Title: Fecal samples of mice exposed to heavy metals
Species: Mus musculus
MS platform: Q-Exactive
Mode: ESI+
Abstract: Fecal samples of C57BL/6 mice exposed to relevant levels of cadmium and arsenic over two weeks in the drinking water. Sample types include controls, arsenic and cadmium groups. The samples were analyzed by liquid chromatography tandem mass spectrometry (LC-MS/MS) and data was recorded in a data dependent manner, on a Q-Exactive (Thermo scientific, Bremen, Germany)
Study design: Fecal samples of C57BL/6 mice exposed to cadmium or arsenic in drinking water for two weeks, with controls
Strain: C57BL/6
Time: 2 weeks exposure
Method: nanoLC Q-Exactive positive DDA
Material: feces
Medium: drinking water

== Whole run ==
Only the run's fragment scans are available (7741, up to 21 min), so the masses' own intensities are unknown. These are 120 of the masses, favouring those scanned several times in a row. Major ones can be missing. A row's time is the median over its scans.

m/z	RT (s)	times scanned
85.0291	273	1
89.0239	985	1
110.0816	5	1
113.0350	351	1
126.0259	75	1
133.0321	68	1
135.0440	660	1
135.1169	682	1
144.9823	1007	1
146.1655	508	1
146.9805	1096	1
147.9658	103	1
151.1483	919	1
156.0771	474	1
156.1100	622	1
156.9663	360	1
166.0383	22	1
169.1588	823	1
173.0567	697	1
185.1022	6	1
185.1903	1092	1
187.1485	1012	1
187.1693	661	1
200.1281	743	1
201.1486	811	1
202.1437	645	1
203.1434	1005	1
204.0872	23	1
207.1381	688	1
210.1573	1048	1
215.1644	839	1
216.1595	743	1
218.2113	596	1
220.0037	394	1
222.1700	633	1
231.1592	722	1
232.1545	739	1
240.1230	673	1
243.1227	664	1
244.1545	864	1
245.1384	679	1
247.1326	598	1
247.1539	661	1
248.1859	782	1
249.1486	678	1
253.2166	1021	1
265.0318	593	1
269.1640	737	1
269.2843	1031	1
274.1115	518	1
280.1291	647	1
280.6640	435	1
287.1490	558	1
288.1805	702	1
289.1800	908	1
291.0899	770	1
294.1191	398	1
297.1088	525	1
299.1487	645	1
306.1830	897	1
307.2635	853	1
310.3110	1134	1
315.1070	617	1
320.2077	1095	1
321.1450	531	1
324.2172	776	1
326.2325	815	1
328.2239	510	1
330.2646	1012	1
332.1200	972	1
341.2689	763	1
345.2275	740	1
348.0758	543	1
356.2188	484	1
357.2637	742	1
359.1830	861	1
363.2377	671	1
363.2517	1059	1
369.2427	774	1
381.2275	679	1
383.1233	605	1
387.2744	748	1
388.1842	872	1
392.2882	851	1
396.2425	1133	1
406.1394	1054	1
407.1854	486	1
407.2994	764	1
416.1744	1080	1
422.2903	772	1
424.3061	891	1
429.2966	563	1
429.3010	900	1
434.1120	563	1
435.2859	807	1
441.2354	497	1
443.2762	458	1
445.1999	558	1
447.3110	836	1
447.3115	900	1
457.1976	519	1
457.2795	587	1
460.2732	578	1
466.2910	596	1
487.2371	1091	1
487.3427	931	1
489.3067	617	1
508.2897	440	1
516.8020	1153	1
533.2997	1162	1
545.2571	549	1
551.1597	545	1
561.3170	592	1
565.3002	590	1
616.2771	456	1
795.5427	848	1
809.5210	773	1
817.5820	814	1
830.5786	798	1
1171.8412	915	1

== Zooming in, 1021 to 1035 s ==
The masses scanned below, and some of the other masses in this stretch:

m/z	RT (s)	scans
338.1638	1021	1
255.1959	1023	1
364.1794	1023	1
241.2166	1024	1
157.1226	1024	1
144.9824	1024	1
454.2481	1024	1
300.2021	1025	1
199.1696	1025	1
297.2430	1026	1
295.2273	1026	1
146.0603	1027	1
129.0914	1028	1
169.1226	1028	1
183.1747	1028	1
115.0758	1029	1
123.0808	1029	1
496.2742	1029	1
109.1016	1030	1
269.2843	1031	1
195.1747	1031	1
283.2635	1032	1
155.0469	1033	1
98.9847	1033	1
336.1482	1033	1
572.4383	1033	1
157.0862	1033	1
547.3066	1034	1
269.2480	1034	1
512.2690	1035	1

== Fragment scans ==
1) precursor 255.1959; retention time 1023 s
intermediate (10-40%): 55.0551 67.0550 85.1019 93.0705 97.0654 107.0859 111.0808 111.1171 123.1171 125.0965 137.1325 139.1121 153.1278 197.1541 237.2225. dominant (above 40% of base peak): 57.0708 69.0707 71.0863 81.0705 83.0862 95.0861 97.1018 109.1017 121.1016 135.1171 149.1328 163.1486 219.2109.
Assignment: Ion formula C15H27O3+; adduct and structure open.
Peak assignments:
- m/z 55.0551 C4H7+
- m/z 57.0708 C4H9+
- m/z 67.0550 C5H7+
- m/z 69.0707 C5H9+
- m/z 71.0863 C5H11+
- m/z 81.0705 C6H9+
- m/z 83.0862 C6H11+
- m/z 85.1019 C6H13+
- m/z 93.0705 C7H9+
- m/z 95.0861 C7H11+
- m/z 97.0654 C6H9O+
- m/z 97.1018 C7H13+
- m/z 107.0859 C8H11+
- m/z 109.1017 C8H13+
- m/z 111.0808 C7H11O+
- m/z 111.1171 C8H15+
- m/z 121.1016 C9H13+
- m/z 123.1171 C9H15+
- m/z 125.0965 C8H13O+
- m/z 135.1171 C10H15+
- m/z 137.1325 C10H17+
- m/z 139.1121 C9H15O+
- m/z 149.1328 C11H17+
- m/z 153.1278 C10H17O+
- m/z 163.1486 C12H19+ (loss of C3H8O3)
- m/z 197.1541 C12H21O2+ (loss of C3H6O)

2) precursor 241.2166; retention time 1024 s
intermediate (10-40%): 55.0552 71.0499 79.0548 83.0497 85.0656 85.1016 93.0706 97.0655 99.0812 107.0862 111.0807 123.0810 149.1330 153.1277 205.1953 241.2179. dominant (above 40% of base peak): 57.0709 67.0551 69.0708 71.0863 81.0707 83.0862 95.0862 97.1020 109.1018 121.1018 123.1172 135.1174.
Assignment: Ion formula C15H29O2+; adduct and structure open.
Peak assignments:
- m/z 55.0552 C4H7+
- m/z 57.0709 C4H9+
- m/z 67.0551 C5H7+
- m/z 69.0708 C5H9+
- m/z 71.0499 C4H7O+
- m/z 71.0863 C5H11+
- m/z 79.0548 C6H7+
- m/z 81.0707 C6H9+
- m/z 83.0497 C5H7O+
- m/z 83.0862 C6H11+
- m/z 85.0656 C5H9O+
- m/z 85.1016 C6H13+
- m/z 93.0706 C7H9+
- m/z 95.0862 C7H11+
- m/z 97.0655 C6H9O+
- m/z 97.1020 C7H13+
- m/z 99.0812 C6H11O+
- m/z 107.0862 C8H11+
- m/z 109.1018 C8H13+
- m/z 111.0807 C7H11O+
- m/z 121.1018 C9H13+
- m/z 123.0810 C8H11O+
- m/z 123.1172 C9H15+
- m/z 153.1277 C10H17O+ (loss of C5H12O)
- m/z 205.1953 C15H25+ (loss of 2 H2O)
- m/z 241.2179 C15H29O2+ precursor

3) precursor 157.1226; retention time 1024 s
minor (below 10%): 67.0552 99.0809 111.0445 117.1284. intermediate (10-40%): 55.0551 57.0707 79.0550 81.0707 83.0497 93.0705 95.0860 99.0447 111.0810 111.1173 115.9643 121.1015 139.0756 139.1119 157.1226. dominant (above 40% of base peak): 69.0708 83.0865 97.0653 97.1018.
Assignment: Likely formula C9H16O2 ([M+H]+, ion C9H17O2+). Class: Lactones.
Peak assignments:
- m/z 55.0551 C4H7+
- m/z 57.0707 C4H9+
- m/z 67.0552 C5H7+ (loss of C4H10O2)
- m/z 69.0708 C5H9+ (loss of C4H8O2)
- m/z 79.0550 C6H7+
- m/z 81.0707 C6H9+ (loss of C3H8O2)
- m/z 83.0497 C5H7O+ (loss of C4H10O)
- m/z 83.0865 C6H11+ (loss of C3H6O2)
- m/z 93.0705 C7H9+
- m/z 95.0860 C7H11+ (loss of C2H6O2)
- m/z 97.0653 C6H9O+ (loss of C3H8O)
- m/z 97.1018 C7H13+ (loss of C2H4O2)
- m/z 99.0447 C5H7O2+ (loss of C4H10)
- m/z 99.0809 C6H11O+ (loss of C3H6O)
- m/z 111.0810 C7H11O+ (loss of C2H6O)
- m/z 111.1173 C8H15+ (loss of CH2O2)
- m/z 121.1015 C9H13+ (loss of 2 H2O)
- m/z 139.1119 C9H15O+ (loss of H2O)
- m/z 157.1226 C9H17O2+ precursor
Possible structures for C9H16O2 [M+H]+ (probability):
- 4% Hept-trans-2-en-1-yl acetate, CCCCC=CCOC(C)=O
- 4% hex-2-en-1-yl propanoate, CCCC=CCOC(=O)CC
- 4% Delta-nonalactone, CCCCC1CCCC(=O)O1
- 3% Allyl hexanoate, C=CCOC(=O)CCCCC
- 85% not listed

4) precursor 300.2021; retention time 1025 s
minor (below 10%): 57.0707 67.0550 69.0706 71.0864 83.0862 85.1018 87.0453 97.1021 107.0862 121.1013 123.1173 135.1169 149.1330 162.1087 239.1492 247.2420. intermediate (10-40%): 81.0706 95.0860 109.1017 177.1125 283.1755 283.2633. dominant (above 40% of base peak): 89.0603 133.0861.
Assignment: [M+NH4]+ of C12H26O7: Hexaethylene glycol, OCCOCCOCCOCCOCCOCCO. Class: Organooxygen compounds.
Peak assignments:
- m/z 69.0706 C5H9+
- m/z 81.0706 C6H9+
- m/z 89.0603 C4H9O2+
- m/z 95.0860 C7H11+
- m/z 109.1017 C8H13+
- m/z 133.0861 C6H13O3+
- m/z 283.1755 C12H27O7+ (loss of NH3)
Possible structures for C12H26O7 [M+NH4]+ (probability):
- 90% Hexaethylene glycol, OCCOCCOCCOCCOCCOCCO
- 10% not listed

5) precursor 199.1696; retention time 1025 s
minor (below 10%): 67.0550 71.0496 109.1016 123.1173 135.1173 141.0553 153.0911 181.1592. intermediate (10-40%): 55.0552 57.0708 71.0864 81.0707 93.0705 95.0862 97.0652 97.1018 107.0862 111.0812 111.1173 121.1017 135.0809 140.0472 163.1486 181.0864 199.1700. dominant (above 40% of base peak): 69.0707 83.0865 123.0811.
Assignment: Likely formula C12H22O2 ([M+H]+, ion C12H23O2+).
Peak assignments:
- m/z 55.0552 C4H7+
- m/z 57.0708 C4H9+
- m/z 67.0550 C5H7+
- m/z 69.0707 C5H9+
- m/z 71.0496 C4H7O+
- m/z 71.0864 C5H11+
- m/z 81.0707 C6H9+
- m/z 83.0865 C6H11+
- m/z 93.0705 C7H9+
- m/z 95.0862 C7H11+
- m/z 97.0652 C6H9O+
- m/z 97.1018 C7H13+
- m/z 107.0862 C8H11+
- m/z 109.1016 C8H13+ (loss of C4H10O2)
- m/z 111.0812 C7H11O+ (loss of C5H12O)
- m/z 111.1173 C8H15+ (loss of C4H8O2)
- m/z 121.1017 C9H13+
- m/z 123.1173 C9H15+ (loss of C3H8O2)
- m/z 135.1173 C10H15+
- m/z 163.1486 C12H19+ (loss of 2 H2O)
- m/z 181.1592 C12H21O+ (loss of H2O)
- m/z 199.1700 C12H23O2+ precursor
Possible structures for C12H22O2 [M+H]+ (probability):
- 6% 5-Dodecanolide, CCCCCCCC1CCCC(=O)O1
- 4% oct-7-enyl 2-methylpropanoate, C=CCCCCCCOC(=O)C(C)C
- 90% not listed

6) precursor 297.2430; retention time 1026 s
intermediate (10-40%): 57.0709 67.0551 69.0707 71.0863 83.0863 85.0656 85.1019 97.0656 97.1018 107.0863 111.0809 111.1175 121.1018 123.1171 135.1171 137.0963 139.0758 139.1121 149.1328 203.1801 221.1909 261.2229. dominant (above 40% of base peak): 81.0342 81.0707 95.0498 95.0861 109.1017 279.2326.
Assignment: Ion formula C18H33O3+; adduct and structure open.
Peak assignments:
- m/z 57.0709 C4H9+
- m/z 67.0551 C5H7+
- m/z 69.0707 C5H9+
- m/z 71.0863 C5H11+
- m/z 81.0342 C5H5O+
- m/z 81.0707 C6H9+
- m/z 83.0863 C6H11+
- m/z 85.0656 C5H9O+
- m/z 85.1019 C6H13+
- m/z 95.0498 C6H7O+
- m/z 95.0861 C7H11+
- m/z 97.0656 C6H9O+
- m/z 97.1018 C7H13+
- m/z 107.0863 C8H11+
- m/z 109.1017 C8H13+
- m/z 111.0809 C7H11O+
- m/z 111.1175 C8H15+
- m/z 121.1018 C9H13+
- m/z 123.1171 C9H15+
- m/z 135.1171 C10H15+
- m/z 137.0963 C9H13O+
- m/z 139.0758 C8H11O2+
- m/z 139.1121 C9H15O+
- m/z 149.1328 C11H17+
- m/z 203.1801 C15H23+
- m/z 221.1909 C15H25O+ (loss of C3H8O2)
- m/z 261.2229 C18H29O+ (loss of 2 H2O)
- m/z 279.2326 C18H31O2+ (loss of H2O)

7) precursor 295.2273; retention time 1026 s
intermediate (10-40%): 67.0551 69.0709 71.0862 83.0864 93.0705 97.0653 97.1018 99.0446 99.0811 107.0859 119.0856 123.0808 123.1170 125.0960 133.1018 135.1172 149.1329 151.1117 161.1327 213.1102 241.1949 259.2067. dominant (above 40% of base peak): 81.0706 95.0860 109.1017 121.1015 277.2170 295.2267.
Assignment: Ion formula C18H31O3+; adduct and structure open.
Peak assignments:
- m/z 67.0551 C5H7+
- m/z 69.0709 C5H9+
- m/z 71.0862 C5H11+
- m/z 81.0706 C6H9+
- m/z 83.0864 C6H11+
- m/z 93.0705 C7H9+
- m/z 95.0860 C7H11+
- m/z 97.0653 C6H9O+
- m/z 97.1018 C7H13+
- m/z 99.0446 C5H7O2+
- m/z 99.0811 C6H11O+
- m/z 107.0859 C8H11+
- m/z 109.1017 C8H13+
- m/z 119.0856 C9H11+
- m/z 121.1015 C9H13+
- m/z 123.0808 C8H11O+
- m/z 123.1170 C9H15+
- m/z 125.0960 C8H13O+
- m/z 133.1018 C10H13+
- m/z 135.1172 C10H15+
- m/z 149.1329 C11H17+
- m/z 151.1117 C10H15O+
- m/z 161.1327 C12H17+
- m/z 241.1949 C18H25+ (loss of 3 H2O)
- m/z 259.2067 C18H27O+ (loss of 2 H2O)
- m/z 277.2170 C18H29O2+ (loss of H2O)
- m/z 295.2267 C18H31O3+ precursor

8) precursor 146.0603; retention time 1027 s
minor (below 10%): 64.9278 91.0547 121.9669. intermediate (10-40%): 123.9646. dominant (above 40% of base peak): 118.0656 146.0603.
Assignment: Ion formula C9H8NO+; adduct and structure open.
Peak assignments:
- m/z 91.0547 C7H7+ (loss of C2HNO)
- m/z 118.0656 C8H8N+ (loss of CO)
- m/z 146.0603 C9H8NO+ precursor

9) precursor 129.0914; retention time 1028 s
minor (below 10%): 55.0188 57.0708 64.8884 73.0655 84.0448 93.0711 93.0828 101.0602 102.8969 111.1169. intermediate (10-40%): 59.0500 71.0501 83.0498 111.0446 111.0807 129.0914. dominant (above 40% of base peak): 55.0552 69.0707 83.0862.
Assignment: Likely formula C7H12O2 ([M+H]+, ion C7H13O2+).
Peak assignments:
- m/z 55.0552 C4H7+ (loss of C3H6O2)
- m/z 57.0708 C4H9+ (loss of C3H4O2)
- m/z 59.0500 C3H7O+ (loss of C4H6O)
- m/z 69.0707 C5H9+ (loss of C2H4O2)
- m/z 71.0501 C4H7O+ (loss of C3H6O)
- m/z 73.0655 C4H9O+ (loss of C3H4O)
- m/z 83.0498 C5H7O+ (loss of C2H6O)
- m/z 83.0862 C6H11+ (loss of CH2O2)
- m/z 101.0602 C5H9O2+ (loss of C2H4)
- m/z 111.0807 C7H11O+ (loss of H2O)
- m/z 129.0914 C7H13O2+ precursor

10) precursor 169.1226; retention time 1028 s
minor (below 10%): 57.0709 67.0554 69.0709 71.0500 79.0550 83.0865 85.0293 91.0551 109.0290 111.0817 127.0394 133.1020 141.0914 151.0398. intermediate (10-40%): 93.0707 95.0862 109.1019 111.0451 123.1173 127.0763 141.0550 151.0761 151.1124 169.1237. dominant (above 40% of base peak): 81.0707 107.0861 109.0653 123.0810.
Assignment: Ion formula C10H17O2+; adduct and structure open.
Peak assignments:
- m/z 57.0709 C4H9+
- m/z 67.0554 C5H7+
- m/z 69.0709 C5H9+
- m/z 71.0500 C4H7O+ (loss of C6H10O)
- m/z 79.0550 C6H7+ (loss of C4H10O2)
- m/z 81.0707 C6H9+ (loss of C4H8O2)
- m/z 85.0293 C4H5O2+ (loss of C6H12)
- m/z 91.0551 C7H7+
- m/z 93.0707 C7H9+ (loss of C3H8O2)
- m/z 95.0862 C7H11+ (loss of C3H6O2)
- m/z 107.0861 C8H11+ (loss of C2H6O2)
- m/z 109.0653 C7H9O+ (loss of C3H8O)
- m/z 109.1019 C8H13+ (loss of C2H4O2)
- m/z 111.0451 C6H7O2+ (loss of C4H10)
- m/z 123.0810 C8H11O+ (loss of C2H6O)
- m/z 123.1173 C9H15+ (loss of CH2O2)
- m/z 127.0763 C7H11O2+ (loss of C3H6)
- m/z 133.1020 C10H13+ (loss of 2 H2O)
- m/z 141.0914 C8H13O2+ (loss of C2H4)
- m/z 151.1124 C10H15O+ (loss of H2O)
- m/z 169.1237 C10H17O2+ precursor

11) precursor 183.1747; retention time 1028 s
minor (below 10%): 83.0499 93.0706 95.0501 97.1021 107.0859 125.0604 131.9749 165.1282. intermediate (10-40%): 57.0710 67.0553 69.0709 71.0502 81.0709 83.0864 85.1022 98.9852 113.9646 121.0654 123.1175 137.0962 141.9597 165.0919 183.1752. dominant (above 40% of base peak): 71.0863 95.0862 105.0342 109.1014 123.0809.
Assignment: Likely formula C12H22O ([M+H]+, ion C12H23O+).
Peak assignments:
- m/z 57.0710 C4H9+
- m/z 67.0553 C5H7+
- m/z 69.0709 C5H9+
- m/z 71.0502 C4H7O+
- m/z 71.0863 C5H11+
- m/z 81.0709 C6H9+
- m/z 83.0499 C5H7O+
- m/z 83.0864 C6H11+
- m/z 85.1022 C6H13+ (loss of C6H10O)
- m/z 93.0706 C7H9+
- m/z 95.0862 C7H11+ (loss of C5H12O)
- m/z 97.1021 C7H13+ (loss of C5H10O)
- m/z 109.1014 C8H13+ (loss of C4H10O)
- m/z 123.1175 C9H15+ (loss of C3H8O)
- m/z 183.1752 C12H23O+ precursor

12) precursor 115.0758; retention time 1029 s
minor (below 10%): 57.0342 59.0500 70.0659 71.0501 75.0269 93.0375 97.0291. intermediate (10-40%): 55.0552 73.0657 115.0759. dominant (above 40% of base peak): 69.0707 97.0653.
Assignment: Likely formula C6H10O2 ([M+H]+, ion C6H11O2+). Class: Lactones.
Peak assignments:
- m/z 55.0552 C4H7+ (loss of C2H4O2)
- m/z 59.0500 C3H7O+ (loss of C3H4O)
- m/z 69.0707 C5H9+ (loss of CH2O2)
- m/z 73.0657 C4H9O+ (loss of C2H2O)
- m/z 97.0653 C6H9O+ (loss of H2O)
- m/z 115.0759 C6H11O2+ precursor

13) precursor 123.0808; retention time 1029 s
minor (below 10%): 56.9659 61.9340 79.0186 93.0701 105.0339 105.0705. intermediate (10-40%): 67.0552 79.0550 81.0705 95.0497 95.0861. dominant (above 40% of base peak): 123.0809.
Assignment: Ion formula C8H11O+; adduct and structure open.
Peak assignments:
- m/z 67.0552 C5H7+ (loss of C3H4O)
- m/z 79.0186 C5H3O+ (loss of C3H8)
- m/z 79.0550 C6H7+ (loss of C2H4O)
- m/z 81.0705 C6H9+ (loss of C2H2O)
- m/z 93.0701 C7H9+ (loss of CH2O)
- m/z 95.0497 C6H7O+ (loss of C2H4)
- m/z 95.0861 C7H11+ (loss of CO)
- m/z 105.0705 C8H9+ (loss of H2O)
- m/z 123.0809 C8H11O+ precursor

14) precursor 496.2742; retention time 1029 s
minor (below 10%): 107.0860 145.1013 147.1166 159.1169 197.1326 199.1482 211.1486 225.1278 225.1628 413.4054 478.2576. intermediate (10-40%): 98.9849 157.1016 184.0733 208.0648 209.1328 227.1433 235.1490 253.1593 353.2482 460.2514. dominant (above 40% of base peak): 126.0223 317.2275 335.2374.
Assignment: Ion formula C26H42NO6S+; adduct and structure open. Class: Steroids and steroid derivatives.
Peak assignments:
- m/z 107.0860 C8H11+
- m/z 126.0223 C2H8NO3S+
- m/z 145.1013 C11H13+
- m/z 147.1166 C11H15+
- m/z 157.1016 C12H13+
- m/z 159.1169 C12H15+
- m/z 197.1326 C15H17+
- m/z 199.1482 C15H19+
- m/z 208.0648 C7H14NO4S+
- m/z 209.1328 C16H17+
- m/z 211.1486 C16H19+
- m/z 225.1278 C16H17O+
- m/z 227.1433 C16H19O+
- m/z 235.1490 C18H19+
- m/z 253.1593 C18H21O+
- m/z 317.2275 C24H29+
- m/z 335.2374 C24H31O+
- m/z 353.2482 C24H33O2+
- m/z 460.2514 C26H38NO4S+ (loss of 2 H2O)

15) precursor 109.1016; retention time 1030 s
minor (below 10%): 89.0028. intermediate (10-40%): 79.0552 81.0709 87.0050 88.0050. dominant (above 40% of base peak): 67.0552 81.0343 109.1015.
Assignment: Ion formula C8H13+; adduct and structure open.
Peak assignments:
- m/z 67.0552 C5H7+ (loss of C3H6)
- m/z 79.0552 C6H7+ (loss of C2H6)
- m/z 81.0709 C6H9+ (loss of C2H4)
- m/z 109.1015 C8H13+ precursor

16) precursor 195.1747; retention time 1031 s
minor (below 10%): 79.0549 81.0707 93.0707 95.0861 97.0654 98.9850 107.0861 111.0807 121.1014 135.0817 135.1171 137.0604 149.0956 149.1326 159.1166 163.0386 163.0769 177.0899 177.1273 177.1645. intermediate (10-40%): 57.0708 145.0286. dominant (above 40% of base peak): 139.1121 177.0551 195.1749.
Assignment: Ion formula C13H23O+; adduct and structure open.
Peak assignments:
- m/z 57.0708 C4H9+
- m/z 121.1014 C9H13+ (loss of C4H10O)
- m/z 135.1171 C10H15+ (loss of C3H8O)
- m/z 139.1121 C9H15O+ (loss of C4H8)
- m/z 195.1749 C13H23O+ precursor

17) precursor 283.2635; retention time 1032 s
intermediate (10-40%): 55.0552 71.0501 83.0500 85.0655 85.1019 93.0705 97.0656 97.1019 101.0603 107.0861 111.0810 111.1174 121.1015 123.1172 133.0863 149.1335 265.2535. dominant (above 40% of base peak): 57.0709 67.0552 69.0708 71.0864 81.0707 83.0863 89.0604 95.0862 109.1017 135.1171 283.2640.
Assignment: Likely formula C18H34O2 ([M+H]+, ion C18H35O2+).
Peak assignments:
- m/z 55.0552 C4H7+
- m/z 57.0709 C4H9+
- m/z 67.0552 C5H7+
- m/z 69.0708 C5H9+
- m/z 71.0501 C4H7O+
- m/z 71.0864 C5H11+
- m/z 81.0707 C6H9+
- m/z 83.0500 C5H7O+
- m/z 83.0863 C6H11+
- m/z 85.0655 C5H9O+
- m/z 85.1019 C6H13+
- m/z 93.0705 C7H9+
- m/z 95.0862 C7H11+
- m/z 97.0656 C6H9O+
- m/z 97.1019 C7H13+
- m/z 101.0603 C5H9O2+
- m/z 107.0861 C8H11+
- m/z 109.1017 C8H13+
- m/z 111.0810 C7H11O+
- m/z 111.1174 C8H15+
- m/z 121.1015 C9H13+
- m/z 123.1172 C9H15+
- m/z 135.1171 C10H15+
- m/z 149.1335 C11H17+
- m/z 265.2535 C18H33O+ (loss of H2O)
- m/z 283.2640 C18H35O2+ precursor

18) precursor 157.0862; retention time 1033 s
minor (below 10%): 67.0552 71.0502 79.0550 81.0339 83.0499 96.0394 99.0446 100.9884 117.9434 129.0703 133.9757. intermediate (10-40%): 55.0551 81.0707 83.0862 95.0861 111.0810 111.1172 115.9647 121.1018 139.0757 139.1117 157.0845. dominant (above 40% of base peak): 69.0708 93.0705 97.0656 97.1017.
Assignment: Ion formula C8H13O3+; adduct and structure open.
Peak assignments:
- m/z 55.0551 C4H7+
- m/z 67.0552 C5H7+ (loss of C3H6O3)
- m/z 69.0708 C5H9+ (loss of C3H4O3)
- m/z 71.0502 C4H7O+ (loss of C4H6O2)
- m/z 79.0550 C6H7+ (loss of C2H6O3)
- m/z 81.0339 C5H5O+ (loss of C3H8O2)
- m/z 81.0707 C6H9+ (loss of C2H4O3)
- m/z 83.0499 C5H7O+ (loss of C3H6O2)
- m/z 83.0862 C6H11+ (loss of C2H2O3)
- m/z 93.0705 C7H9+ (loss of CH2O2 + H2O)
- m/z 95.0861 C7H11+ (loss of CH2O3)
- m/z 97.0656 C6H9O+ (loss of C2H4O2)
- m/z 99.0446 C5H7O2+ (loss of C3H6O)
- m/z 111.0810 C7H11O+ (loss of CH2O2)
- m/z 139.0757 C8H11O2+ (loss of H2O)

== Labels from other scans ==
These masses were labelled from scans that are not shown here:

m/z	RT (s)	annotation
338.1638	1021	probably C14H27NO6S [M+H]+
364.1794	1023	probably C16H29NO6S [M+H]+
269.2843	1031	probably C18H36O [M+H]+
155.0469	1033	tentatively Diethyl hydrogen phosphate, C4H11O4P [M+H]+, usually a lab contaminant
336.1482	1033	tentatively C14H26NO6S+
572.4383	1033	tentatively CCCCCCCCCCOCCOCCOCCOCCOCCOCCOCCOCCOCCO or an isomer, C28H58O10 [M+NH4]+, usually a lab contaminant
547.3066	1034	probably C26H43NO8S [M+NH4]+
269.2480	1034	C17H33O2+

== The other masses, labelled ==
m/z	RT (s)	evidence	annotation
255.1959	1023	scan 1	C15H27O3+
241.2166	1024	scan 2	C15H29O2+
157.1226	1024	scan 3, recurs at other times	probably C9H16O2 [M+H]+ (perhaps background, or a peak's tail)
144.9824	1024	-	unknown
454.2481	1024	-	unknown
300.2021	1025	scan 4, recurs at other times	Hexaethylene glycol, C12H26O7 [M+NH4]+, usually a lab contaminant (perhaps background, or a peak's tail)
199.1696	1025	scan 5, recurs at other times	probably C12H22O2 [M+H]+ (perhaps background, or a peak's tail)
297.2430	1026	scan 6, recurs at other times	C18H33O3+ (perhaps background, or a peak's tail)
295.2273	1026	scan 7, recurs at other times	C18H31O3+ (perhaps background, or a peak's tail)
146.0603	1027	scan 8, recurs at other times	C9H8NO+ (perhaps background, or a peak's tail)
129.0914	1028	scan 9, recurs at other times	probably C7H12O2 [M+H]+ (perhaps background, or a peak's tail)
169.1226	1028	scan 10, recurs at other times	C10H17O2+ (perhaps background, or a peak's tail)
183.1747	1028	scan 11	probably C12H22O [M+H]+
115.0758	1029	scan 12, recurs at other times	probably C6H10O2 [M+H]+ (perhaps background, or a peak's tail)
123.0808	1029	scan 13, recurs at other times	C8H11O+ (perhaps background, or a peak's tail)
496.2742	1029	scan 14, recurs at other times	C26H42NO6S+ (perhaps background, or a peak's tail)
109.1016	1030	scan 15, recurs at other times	C8H13+ (perhaps background, or a peak's tail)
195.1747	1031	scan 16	C13H23O+
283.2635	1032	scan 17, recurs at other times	probably C18H34O2 [M+H]+ (perhaps background, or a peak's tail)
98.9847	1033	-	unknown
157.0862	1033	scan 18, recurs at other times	C8H13O3+ (perhaps background, or a peak's tail)
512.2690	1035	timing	probably [M+H-H2O]+ of the molecule that gives 547.3066 (C26H43NO8S)

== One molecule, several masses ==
- At 1034 s, 2 masses probably come from one molecule, C26H43NO8S: 547.3066 [M+NH4]+ and 512.2690 [M+H-H2O]+.